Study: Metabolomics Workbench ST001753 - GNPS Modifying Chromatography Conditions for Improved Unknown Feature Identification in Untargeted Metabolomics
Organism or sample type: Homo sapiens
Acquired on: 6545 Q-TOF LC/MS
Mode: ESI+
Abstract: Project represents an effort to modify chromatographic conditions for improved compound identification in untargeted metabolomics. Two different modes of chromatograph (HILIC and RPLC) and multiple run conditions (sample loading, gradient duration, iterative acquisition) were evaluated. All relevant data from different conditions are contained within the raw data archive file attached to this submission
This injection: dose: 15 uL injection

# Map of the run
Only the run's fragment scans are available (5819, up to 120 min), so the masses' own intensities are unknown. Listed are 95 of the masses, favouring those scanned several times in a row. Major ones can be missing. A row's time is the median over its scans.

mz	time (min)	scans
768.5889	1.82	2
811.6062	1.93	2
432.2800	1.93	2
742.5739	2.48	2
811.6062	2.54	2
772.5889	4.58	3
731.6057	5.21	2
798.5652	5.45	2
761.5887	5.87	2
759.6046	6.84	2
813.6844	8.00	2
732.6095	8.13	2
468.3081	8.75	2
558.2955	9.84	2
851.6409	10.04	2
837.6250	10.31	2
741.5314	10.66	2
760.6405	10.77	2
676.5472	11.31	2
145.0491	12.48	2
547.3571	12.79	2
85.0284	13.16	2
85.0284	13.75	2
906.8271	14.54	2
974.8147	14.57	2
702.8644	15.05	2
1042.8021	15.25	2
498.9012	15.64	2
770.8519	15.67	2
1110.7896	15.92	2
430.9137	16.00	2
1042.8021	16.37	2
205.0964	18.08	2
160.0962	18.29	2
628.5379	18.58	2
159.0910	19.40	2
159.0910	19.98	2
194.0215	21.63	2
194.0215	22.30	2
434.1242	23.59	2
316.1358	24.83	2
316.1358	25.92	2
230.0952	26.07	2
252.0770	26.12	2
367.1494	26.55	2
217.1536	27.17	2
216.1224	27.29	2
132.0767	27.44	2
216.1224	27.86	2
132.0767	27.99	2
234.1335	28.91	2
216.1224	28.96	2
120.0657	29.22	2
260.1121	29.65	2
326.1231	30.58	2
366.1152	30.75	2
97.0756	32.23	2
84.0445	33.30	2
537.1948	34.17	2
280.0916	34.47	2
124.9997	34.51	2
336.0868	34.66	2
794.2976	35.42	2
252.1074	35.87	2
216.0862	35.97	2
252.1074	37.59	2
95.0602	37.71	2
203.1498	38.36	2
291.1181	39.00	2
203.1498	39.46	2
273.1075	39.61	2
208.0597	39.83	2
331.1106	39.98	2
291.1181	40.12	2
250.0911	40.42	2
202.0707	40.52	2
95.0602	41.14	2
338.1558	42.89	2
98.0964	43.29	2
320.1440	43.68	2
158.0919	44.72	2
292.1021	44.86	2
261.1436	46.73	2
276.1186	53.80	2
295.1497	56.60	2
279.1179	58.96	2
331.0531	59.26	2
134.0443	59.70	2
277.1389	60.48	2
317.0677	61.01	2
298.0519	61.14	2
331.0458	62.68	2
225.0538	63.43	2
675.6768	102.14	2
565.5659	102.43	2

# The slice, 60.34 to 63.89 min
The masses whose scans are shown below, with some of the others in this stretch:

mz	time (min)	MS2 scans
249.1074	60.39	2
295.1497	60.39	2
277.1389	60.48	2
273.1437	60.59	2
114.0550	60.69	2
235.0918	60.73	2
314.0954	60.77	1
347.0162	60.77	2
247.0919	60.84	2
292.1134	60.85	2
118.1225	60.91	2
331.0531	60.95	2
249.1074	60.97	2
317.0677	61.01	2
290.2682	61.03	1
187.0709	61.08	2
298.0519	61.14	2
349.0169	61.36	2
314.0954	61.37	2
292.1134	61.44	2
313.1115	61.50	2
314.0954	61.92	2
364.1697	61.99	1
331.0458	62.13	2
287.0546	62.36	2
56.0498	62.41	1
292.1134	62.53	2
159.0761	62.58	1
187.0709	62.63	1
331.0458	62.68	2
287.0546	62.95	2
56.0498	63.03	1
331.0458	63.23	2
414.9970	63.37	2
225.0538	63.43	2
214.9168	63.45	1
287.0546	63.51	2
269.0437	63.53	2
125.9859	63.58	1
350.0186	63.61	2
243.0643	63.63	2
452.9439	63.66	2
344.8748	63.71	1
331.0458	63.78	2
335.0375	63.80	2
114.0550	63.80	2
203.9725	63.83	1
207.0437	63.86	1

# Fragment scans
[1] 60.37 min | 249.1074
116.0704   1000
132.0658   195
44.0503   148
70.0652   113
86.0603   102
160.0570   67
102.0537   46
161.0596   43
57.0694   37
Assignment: Tentatively 2-[2-[bis(carboxymethyl)amino]ethyl-methylamino]acetic acid, CN(CCN(CC(=O)O)CC(=O)O)CC(=O)O or a related isomer (C9H16N2O6, [M+H]+). Confidence 0.51.
Chance of each structure for C9H16N2O6 [M+H]+: 2-[2-[bis(carboxymethyl)amino]ethyl-methylamino]acetic acid, CN(CCN(CC(=O)O)CC(=O)O)CC(=O)O: 0.30; CC(NCCN(CC(=O)O)CC(=O)O)C(=O)O (in silico): 0.06; other: 0.64
Annotated peaks: 44.0503: C2H6N+; 70.0652: C4H8N+ loss of C5H9NO6; 86.0603: C4H8NO+ loss of C5H9NO5; 102.0537: C4H8NO2+ loss of C5H9NO4; 116.0704: C5H10NO2+ loss of C4H7NO4; 132.0658: C5H10NO3+ loss of C4H7NO3

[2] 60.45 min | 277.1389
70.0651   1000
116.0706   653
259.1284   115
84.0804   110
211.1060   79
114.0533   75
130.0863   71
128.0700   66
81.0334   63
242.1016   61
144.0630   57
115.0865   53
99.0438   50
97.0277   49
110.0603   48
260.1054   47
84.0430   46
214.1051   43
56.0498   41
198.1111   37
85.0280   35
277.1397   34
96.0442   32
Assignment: The ion is C11H21N2O6+. Confidence 1.00.
Chance of each structure for C11H22N2O7 [M+H-H2O]+: NC(CCCNCC(=O)C(O)C(O)C(O)CO)C(=O)O (in silico): 0.13; NC(CCCNCC1(O)OCC(O)C(O)C1O)C(=O)O: 0.09; NC(CCCNCC1(O)OC(CO)C(O)C1O)C(=O)O (in silico): 0.04; NCCCC(NCC(=O)C(O)C(O)C(O)CO)C(=O)O: 0.04; other: 0.70
Annotated peaks: 56.0498: C3H6N+; 70.0651: C4H8N+; 81.0334: C5H5O+ loss of C6H16N2O5; 84.0804: C5H10N+ loss of C6H11NO6; 97.0277: C5H5O2+ loss of C6H16N2O4; 99.0438: C5H7O2+ loss of C6H14N2O4; 110.0603: C6H8NO+ loss of C5H13NO5; 115.0865: C5H11N2O+ loss of C6H10O5; 116.0706: C5H10NO2+ loss of C6H11NO4; 128.0700: C6H10NO2+ loss of C5H11NO4; 130.0863: C6H12NO2+ loss of C5H9NO4; 242.1016: C11H16NO5+ loss of H2O + NH3; 259.1284: C11H19N2O5+ loss of H2O; 277.1397: precursor

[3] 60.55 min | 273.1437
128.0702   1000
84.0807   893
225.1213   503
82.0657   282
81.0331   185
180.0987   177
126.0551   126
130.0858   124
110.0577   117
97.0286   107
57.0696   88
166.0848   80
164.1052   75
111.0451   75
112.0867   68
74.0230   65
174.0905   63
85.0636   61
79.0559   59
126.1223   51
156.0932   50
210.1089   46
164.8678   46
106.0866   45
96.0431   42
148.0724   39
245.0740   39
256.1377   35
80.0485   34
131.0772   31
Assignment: The ion is C12H21N2O5+. Confidence 0.99.
Annotated peaks: 57.0696: C4H9+; 74.0230: C2H4NO2+ loss of C10H17NO3; 81.0331: C5H5O+ loss of C7H16N2O4; 82.0657: C5H8N+ loss of C7H13NO5; 84.0807: C5H10N+ loss of C7H11NO5; 85.0636: C5H9O+ loss of C7H12N2O4; 97.0286: C5H5O2+ loss of C7H16N2O3; 106.0866: C4H12NO2+ loss of C8H9NO3; 111.0451: C6H7O2+ loss of C6H14N2O3; 126.0551: C6H8NO2+ loss of C6H13NO3; 128.0702: C6H10NO2+ loss of C6H11NO3; 130.0858: C6H12NO2+ loss of C6H9NO3; 174.0905: C11H12NO+

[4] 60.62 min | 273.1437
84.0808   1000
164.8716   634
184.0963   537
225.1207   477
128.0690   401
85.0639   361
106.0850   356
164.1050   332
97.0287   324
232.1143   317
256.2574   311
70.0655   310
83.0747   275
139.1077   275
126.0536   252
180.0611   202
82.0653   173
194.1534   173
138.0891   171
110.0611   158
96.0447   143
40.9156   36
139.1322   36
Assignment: The ion is C12H21N2O5+. This scan alone may not settle the call.

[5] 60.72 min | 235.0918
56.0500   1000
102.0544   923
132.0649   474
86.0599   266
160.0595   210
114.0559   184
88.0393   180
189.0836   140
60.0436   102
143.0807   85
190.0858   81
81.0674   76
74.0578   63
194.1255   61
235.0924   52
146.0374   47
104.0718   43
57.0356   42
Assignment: Ion C8H15N2O6+, likely [M+H]+ of C8H14N2O6; structure open. Confidence 0.97.
Chance of each structure for C8H14N2O6 [M+H]+: Ethylenediaminetriacetic acid, O=C(O)CNCCN(CC(=O)O)CC(=O)O: 0.54; other: 0.46
Annotated peaks: 56.0500: C3H6N+ loss of C5H9NO6; 60.0436: C2H6NO+ loss of C6H9NO5; 86.0599: C4H8NO+ loss of C4H7NO5; 88.0393: C3H6NO2+ loss of C5H9NO4; 102.0544: C4H8NO2+ loss of C4H7NO4; 114.0559: C5H8NO2+ loss of C3H7NO4; 132.0649: C5H10NO3+ loss of C3H5NO3; 143.0807: C6H11N2O2+ loss of C2H4O4; 160.0595: C6H10NO4+ loss of C2H5NO2; 235.0924: precursor

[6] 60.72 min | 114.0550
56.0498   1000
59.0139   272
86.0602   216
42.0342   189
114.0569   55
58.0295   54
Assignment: Ion C5H8NO2+, likely [M+H]+ of C5H7NO2; structure open. Confidence 0.86.
Chance of each structure for C5H7NO2 [M+H]+: N-Methylsuccinimide, CN1C(=O)CCC1=O: 0.18; 2-ethylidene-1,3-oxazolidin-4-one, CC=C1NC(=O)CO1: 0.03; other: 0.79
Annotated peaks: 42.0342: C2H4N+ loss of C3H4O2; 56.0498: C3H6N+ loss of C2H2O2; 58.0295: C2H4NO+ loss of C3H4O; 86.0602: C4H8NO+ loss of CO

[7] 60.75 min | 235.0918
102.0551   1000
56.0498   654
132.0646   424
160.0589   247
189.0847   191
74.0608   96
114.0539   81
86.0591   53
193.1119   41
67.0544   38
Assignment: Likely Ethylenediaminetriacetic acid, O=C(O)CNCCN(CC(=O)O)CC(=O)O (C8H14N2O6, [M+H]+). Confidence 0.70.
Chance of each structure for C8H14N2O6 [M+H]+: Ethylenediaminetriacetic acid, O=C(O)CNCCN(CC(=O)O)CC(=O)O: 0.70; other: 0.30
Annotated peaks: 56.0498: C3H6N+ loss of C5H9NO6; 74.0608: C3H8NO+ loss of C5H7NO5; 86.0591: C4H8NO+ loss of C4H7NO5; 102.0551: C4H8NO2+ from *CCNCC(=O)O; 114.0539: C5H8NO2+ loss of C3H7NO4; 132.0646: C5H10NO3+ loss of C3H5NO3

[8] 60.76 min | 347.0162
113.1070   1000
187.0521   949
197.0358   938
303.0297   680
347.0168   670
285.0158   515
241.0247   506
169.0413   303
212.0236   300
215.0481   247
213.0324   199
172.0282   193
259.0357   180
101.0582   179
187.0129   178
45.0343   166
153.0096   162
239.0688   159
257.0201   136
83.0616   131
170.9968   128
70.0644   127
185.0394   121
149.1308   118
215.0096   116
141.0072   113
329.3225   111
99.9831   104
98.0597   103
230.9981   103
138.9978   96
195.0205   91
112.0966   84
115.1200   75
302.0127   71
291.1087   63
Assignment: Small ions: 113.1070 C6H13N2+, 70.0644 C4H8N+, 45.0343 C2H5O+.

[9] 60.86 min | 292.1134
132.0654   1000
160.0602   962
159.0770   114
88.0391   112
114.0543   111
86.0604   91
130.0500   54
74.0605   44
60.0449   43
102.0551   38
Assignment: [M+H]+ of C10H17N3O7; best candidate, uncertain: NC(=O)CN(CCN(CC(=O)O)CC(=O)O)CC(=O)O. Confidence 0.69.
Chance of each structure for C10H17N3O7 [M+H]+: NC(=O)CN(CCN(CC(=O)O)CC(=O)O)CC(=O)O: 0.69; other: 0.31
Annotated peaks: 60.0449: C2H6NO+; 74.0605: C3H8NO+; 86.0604: C4H8NO+; 88.0391: C3H6NO2+; 114.0543: C5H8NO2+ loss of C5H10N2O5; 130.0500: C5H8NO3+ loss of C5H10N2O4; 132.0654: C5H10NO3+ loss of C5H8N2O4; 159.0770: C6H11N2O3+ loss of C4H7NO4; 160.0602: C6H10NO4+ loss of C4H8N2O3

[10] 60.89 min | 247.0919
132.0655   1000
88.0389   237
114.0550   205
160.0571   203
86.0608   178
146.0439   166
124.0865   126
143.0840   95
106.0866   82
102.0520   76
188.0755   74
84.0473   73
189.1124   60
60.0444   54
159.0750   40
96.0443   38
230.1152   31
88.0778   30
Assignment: Ion C9H15N2O6+, likely [M+H]+ of C9H14N2O6; structure open. Confidence 0.73.
Chance of each structure: O=C(O)CN(CO)CCN(CC(=O)O)CC(=O)O as [M+H-H2O]+: 0.17; O=C(O)CN(CCN1COC(=O)C1)CC(=O)O as [M+H]+ (in silico): 0.11; C=[N+](CCN(CC(=O)O)CC(=O)O)CC(=O)O as [M]+: 0.04; other: 0.68
Annotated peaks: 60.0444: C2H6NO+ loss of C7H9NO5; 86.0608: C4H8NO+ loss of C5H7NO5; 88.0389: C3H6NO2+ loss of C6H9NO4; 106.0866: C4H12NO2+ loss of C5H3NO4; 114.0550: C5H8NO2+ loss of C4H7NO4; 132.0655: C5H10NO3+ loss of C4H5NO3; 146.0439: C5H8NO4+ loss of C4H7NO2

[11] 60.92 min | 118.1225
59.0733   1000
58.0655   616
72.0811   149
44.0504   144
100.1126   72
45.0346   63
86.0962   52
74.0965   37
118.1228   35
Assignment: Likely N,N-Diethylethanolamine, CCN(CC)CCO (C6H15NO, [M+H]+). Confidence 0.80.
Chance of each structure for C6H15NO [M+H]+: N,N-Diethylethanolamine, CCN(CC)CCO: 0.80; other: 0.20
Annotated peaks: 44.0504: C2H6N+ loss of C4H10O; 58.0655: C3H8N+ loss of C3H8O; 72.0811: C4H10N+ loss of C2H6O; 86.0962: C5H12N+ loss of CH4O; 100.1126: C6H14N+ loss of H2O; 118.1228: precursor

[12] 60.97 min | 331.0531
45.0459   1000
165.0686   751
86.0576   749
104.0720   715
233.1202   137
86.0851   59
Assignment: The ion is C10H16KN2O8+. Another ion of the same compound would help confirm this.

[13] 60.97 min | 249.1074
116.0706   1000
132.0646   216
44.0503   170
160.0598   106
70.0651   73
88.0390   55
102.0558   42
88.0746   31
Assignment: Tentatively 2-[2-[bis(carboxymethyl)amino]ethyl-methylamino]acetic acid, CN(CCN(CC(=O)O)CC(=O)O)CC(=O)O or a related isomer (C9H16N2O6, [M+H]+). Confidence 0.51.
Chance of each structure for C9H16N2O6 [M+H]+: 2-[2-[bis(carboxymethyl)amino]ethyl-methylamino]acetic acid, CN(CCN(CC(=O)O)CC(=O)O)CC(=O)O: 0.30; CC(NCCN(CC(=O)O)CC(=O)O)C(=O)O (in silico): 0.06; other: 0.64
Annotated peaks: 44.0503: C2H6N+; 70.0651: C4H8N+ loss of C5H9NO6; 88.0390: C3H6NO2+ loss of C6H11NO4; 102.0558: C4H8NO2+ loss of C5H9NO4; 116.0706: C5H10NO2+ loss of C4H7NO4; 132.0646: C5H10NO3+ loss of C4H7NO3; 160.0598: C6H10NO4+ loss of C3H7NO2

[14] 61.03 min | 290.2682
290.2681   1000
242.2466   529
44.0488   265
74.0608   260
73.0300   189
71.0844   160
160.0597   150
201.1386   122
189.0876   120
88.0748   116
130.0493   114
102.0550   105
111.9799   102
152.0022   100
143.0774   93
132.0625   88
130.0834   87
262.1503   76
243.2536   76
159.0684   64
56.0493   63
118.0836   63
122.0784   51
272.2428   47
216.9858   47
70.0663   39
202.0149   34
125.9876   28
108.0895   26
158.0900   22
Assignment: Best ion formula, uncertain: C16H36NO3+. Confidence 0.68.
Chance of each structure: 16-hydroxypalmitic acid, O=C(O)CCCCCCCCCCCCCCCO as [M+NH4]+: 0.08; N,N-bis(2-hydroxyethyl)dodecan-1-amine oxide, CCCCCCCCCCCC[N+]([O-])(CCO)CCO as [M+H]+: 0.04; other: 0.88
Annotated peaks: 44.0488: C2H6N+; 56.0493: C3H6N+; 71.0844: C5H11+; 74.0608: C3H8NO+; 88.0748: C4H10NO+; 102.0550: C4H8NO2+; 242.2466: C15H32NO+ loss of CH4O2; 290.2681: precursor

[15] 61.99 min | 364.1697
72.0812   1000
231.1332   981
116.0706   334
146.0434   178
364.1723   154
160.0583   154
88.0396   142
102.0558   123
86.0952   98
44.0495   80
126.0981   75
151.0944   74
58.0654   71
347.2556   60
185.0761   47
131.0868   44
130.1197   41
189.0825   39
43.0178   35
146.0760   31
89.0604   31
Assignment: Ion C14H26N3O8+, likely [M+H]+ of C14H25N3O8; structure open. Confidence 0.91. Class: Carboxylic acids and derivatives.
Annotated peaks: 44.0495: C2H6N+; 58.0654: C3H8N+; 72.0812: C4H10N+; 88.0396: C3H6NO2+; 102.0558: C4H8NO2+; 116.0706: C5H10NO2+; 185.0761: C4H13N2O6+ loss of C10H13NO2; 231.1332: C10H19N2O4+ loss of C4H7NO4; 364.1723: precursor

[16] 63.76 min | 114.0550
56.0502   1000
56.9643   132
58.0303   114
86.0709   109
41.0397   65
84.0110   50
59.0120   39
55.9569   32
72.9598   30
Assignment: The ion is C5H8NO2+. This scan alone may not settle the call. Confidence 0.96.
Annotated peaks: 41.0397: C3H5+ loss of C2H3NO2; 56.0502: C3H6N+ loss of C2H2O2

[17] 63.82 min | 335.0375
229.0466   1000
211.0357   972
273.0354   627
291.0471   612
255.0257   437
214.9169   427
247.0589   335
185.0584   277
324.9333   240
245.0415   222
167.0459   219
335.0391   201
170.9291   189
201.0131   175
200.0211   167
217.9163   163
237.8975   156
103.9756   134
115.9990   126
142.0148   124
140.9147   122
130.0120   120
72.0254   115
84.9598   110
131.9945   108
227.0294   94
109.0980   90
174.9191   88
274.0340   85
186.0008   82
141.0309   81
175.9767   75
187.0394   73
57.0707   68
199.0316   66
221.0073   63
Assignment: Neutral losses: CO2 to 291.0471. Small ions: 57.0707 C4H9+. Formula candidates: C9H12N4O8P+, score 0.19.

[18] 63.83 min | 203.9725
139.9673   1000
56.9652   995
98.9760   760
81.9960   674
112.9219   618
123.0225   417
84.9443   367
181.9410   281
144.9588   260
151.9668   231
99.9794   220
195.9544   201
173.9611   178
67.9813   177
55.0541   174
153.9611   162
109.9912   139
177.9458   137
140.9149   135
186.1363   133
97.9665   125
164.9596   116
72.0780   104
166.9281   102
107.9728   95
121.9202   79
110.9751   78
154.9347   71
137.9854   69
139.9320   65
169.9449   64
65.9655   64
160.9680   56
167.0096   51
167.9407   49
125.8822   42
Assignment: Likely inorganic or metal-containing ion. Confidence 0.80.

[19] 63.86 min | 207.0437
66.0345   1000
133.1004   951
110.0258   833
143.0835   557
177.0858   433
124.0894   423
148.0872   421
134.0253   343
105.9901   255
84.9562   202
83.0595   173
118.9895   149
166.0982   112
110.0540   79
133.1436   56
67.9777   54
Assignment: Best ion formula, uncertain: C14H7O2+. Possibly formed in the source. Some main peaks are unassigned, so the spectrum may be mixed.

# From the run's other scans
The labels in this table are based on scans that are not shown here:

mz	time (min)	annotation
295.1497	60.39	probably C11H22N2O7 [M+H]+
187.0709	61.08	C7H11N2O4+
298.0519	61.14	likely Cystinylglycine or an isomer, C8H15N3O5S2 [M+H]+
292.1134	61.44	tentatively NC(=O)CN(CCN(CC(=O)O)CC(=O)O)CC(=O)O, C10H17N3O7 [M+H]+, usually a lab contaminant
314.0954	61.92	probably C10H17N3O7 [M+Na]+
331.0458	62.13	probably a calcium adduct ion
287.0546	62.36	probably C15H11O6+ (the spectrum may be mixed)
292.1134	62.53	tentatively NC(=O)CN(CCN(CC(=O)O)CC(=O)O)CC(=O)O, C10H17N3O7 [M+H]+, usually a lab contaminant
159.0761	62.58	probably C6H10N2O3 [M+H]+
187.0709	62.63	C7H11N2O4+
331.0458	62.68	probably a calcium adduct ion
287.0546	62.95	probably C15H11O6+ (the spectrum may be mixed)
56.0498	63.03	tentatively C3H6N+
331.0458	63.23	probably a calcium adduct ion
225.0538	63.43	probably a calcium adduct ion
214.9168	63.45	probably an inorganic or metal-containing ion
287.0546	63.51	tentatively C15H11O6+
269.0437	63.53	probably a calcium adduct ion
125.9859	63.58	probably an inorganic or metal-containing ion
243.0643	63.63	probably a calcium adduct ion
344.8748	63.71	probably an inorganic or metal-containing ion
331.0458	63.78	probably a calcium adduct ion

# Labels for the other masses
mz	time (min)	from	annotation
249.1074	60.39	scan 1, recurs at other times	tentatively 2-[2-[bis(carboxymethyl)amino]ethyl-methylamino]acetic acid or an isomer, C9H16N2O6 [M+H]+, usually a lab contaminant (perhaps background, or a peak's tail)
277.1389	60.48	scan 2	C11H21N2O6+
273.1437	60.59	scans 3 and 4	C12H21N2O5+
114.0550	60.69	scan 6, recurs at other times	probably C5H7NO2 [M+H]+ (perhaps background, or a peak's tail)
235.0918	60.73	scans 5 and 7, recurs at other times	likely Ethylenediaminetriacetic acid, C8H14N2O6 [M+H]+ (perhaps background, or a peak's tail)
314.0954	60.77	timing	probably [M+Na]+ of the molecule that gives 292.1134 (tentatively NC(=O)CN(CCN(CC(=O)O)CC(=O)O)CC(=O)O), usually a lab contaminant
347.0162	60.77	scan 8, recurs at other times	no label (perhaps background, or a peak's tail)
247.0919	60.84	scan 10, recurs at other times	probably C9H14N2O6 [M+H]+ (perhaps background, or a peak's tail)
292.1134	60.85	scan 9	tentatively NC(=O)CN(CCN(CC(=O)O)CC(=O)O)CC(=O)O, C10H17N3O7 [M+H]+, usually a lab contaminant
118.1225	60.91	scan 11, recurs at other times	likely N,N-Diethylethanolamine, C6H15NO [M+H]+, usually a lab contaminant (perhaps background, or a peak's tail)
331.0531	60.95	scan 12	probably C10H16KN2O8+
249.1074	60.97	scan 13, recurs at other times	tentatively 2-[2-[bis(carboxymethyl)amino]ethyl-methylamino]acetic acid or an isomer, C9H16N2O6 [M+H]+, usually a lab contaminant (perhaps background, or a peak's tail)
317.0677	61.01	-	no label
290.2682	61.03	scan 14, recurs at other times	tentatively C16H36NO3+ (perhaps background, or a peak's tail)
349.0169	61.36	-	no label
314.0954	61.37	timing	probably [M+Na]+ of the molecule that gives 292.1134 (tentatively NC(=O)CN(CCN(CC(=O)O)CC(=O)O)CC(=O)O), usually a lab contaminant
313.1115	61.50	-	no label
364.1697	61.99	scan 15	probably C14H25N3O8 [M+H]+
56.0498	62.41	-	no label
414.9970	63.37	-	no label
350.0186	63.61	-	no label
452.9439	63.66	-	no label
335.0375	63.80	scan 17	no label
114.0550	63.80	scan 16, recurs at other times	probably C5H8NO2+ (perhaps background, or a peak's tail)
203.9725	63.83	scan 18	probably an inorganic or metal-containing ion
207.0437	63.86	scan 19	tentatively C14H7O2+ (the spectrum may be mixed)

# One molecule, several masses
- At 60.85 min, 2 masses probably come from one molecule, tentatively NC(=O)CN(CCN(CC(=O)O)CC(=O)O)CC(=O)O (C10H17N3O7), usually a lab contaminant: 292.1134 [M+H]+ and 314.0954 [M+Na]+.
- At 61.44 min, 2 masses probably come from one molecule, tentatively NC(=O)CN(CCN(CC(=O)O)CC(=O)O)CC(=O)O (C10H17N3O7), usually a lab contaminant: 292.1134 [M+H]+ and 314.0954 [M+Na]+.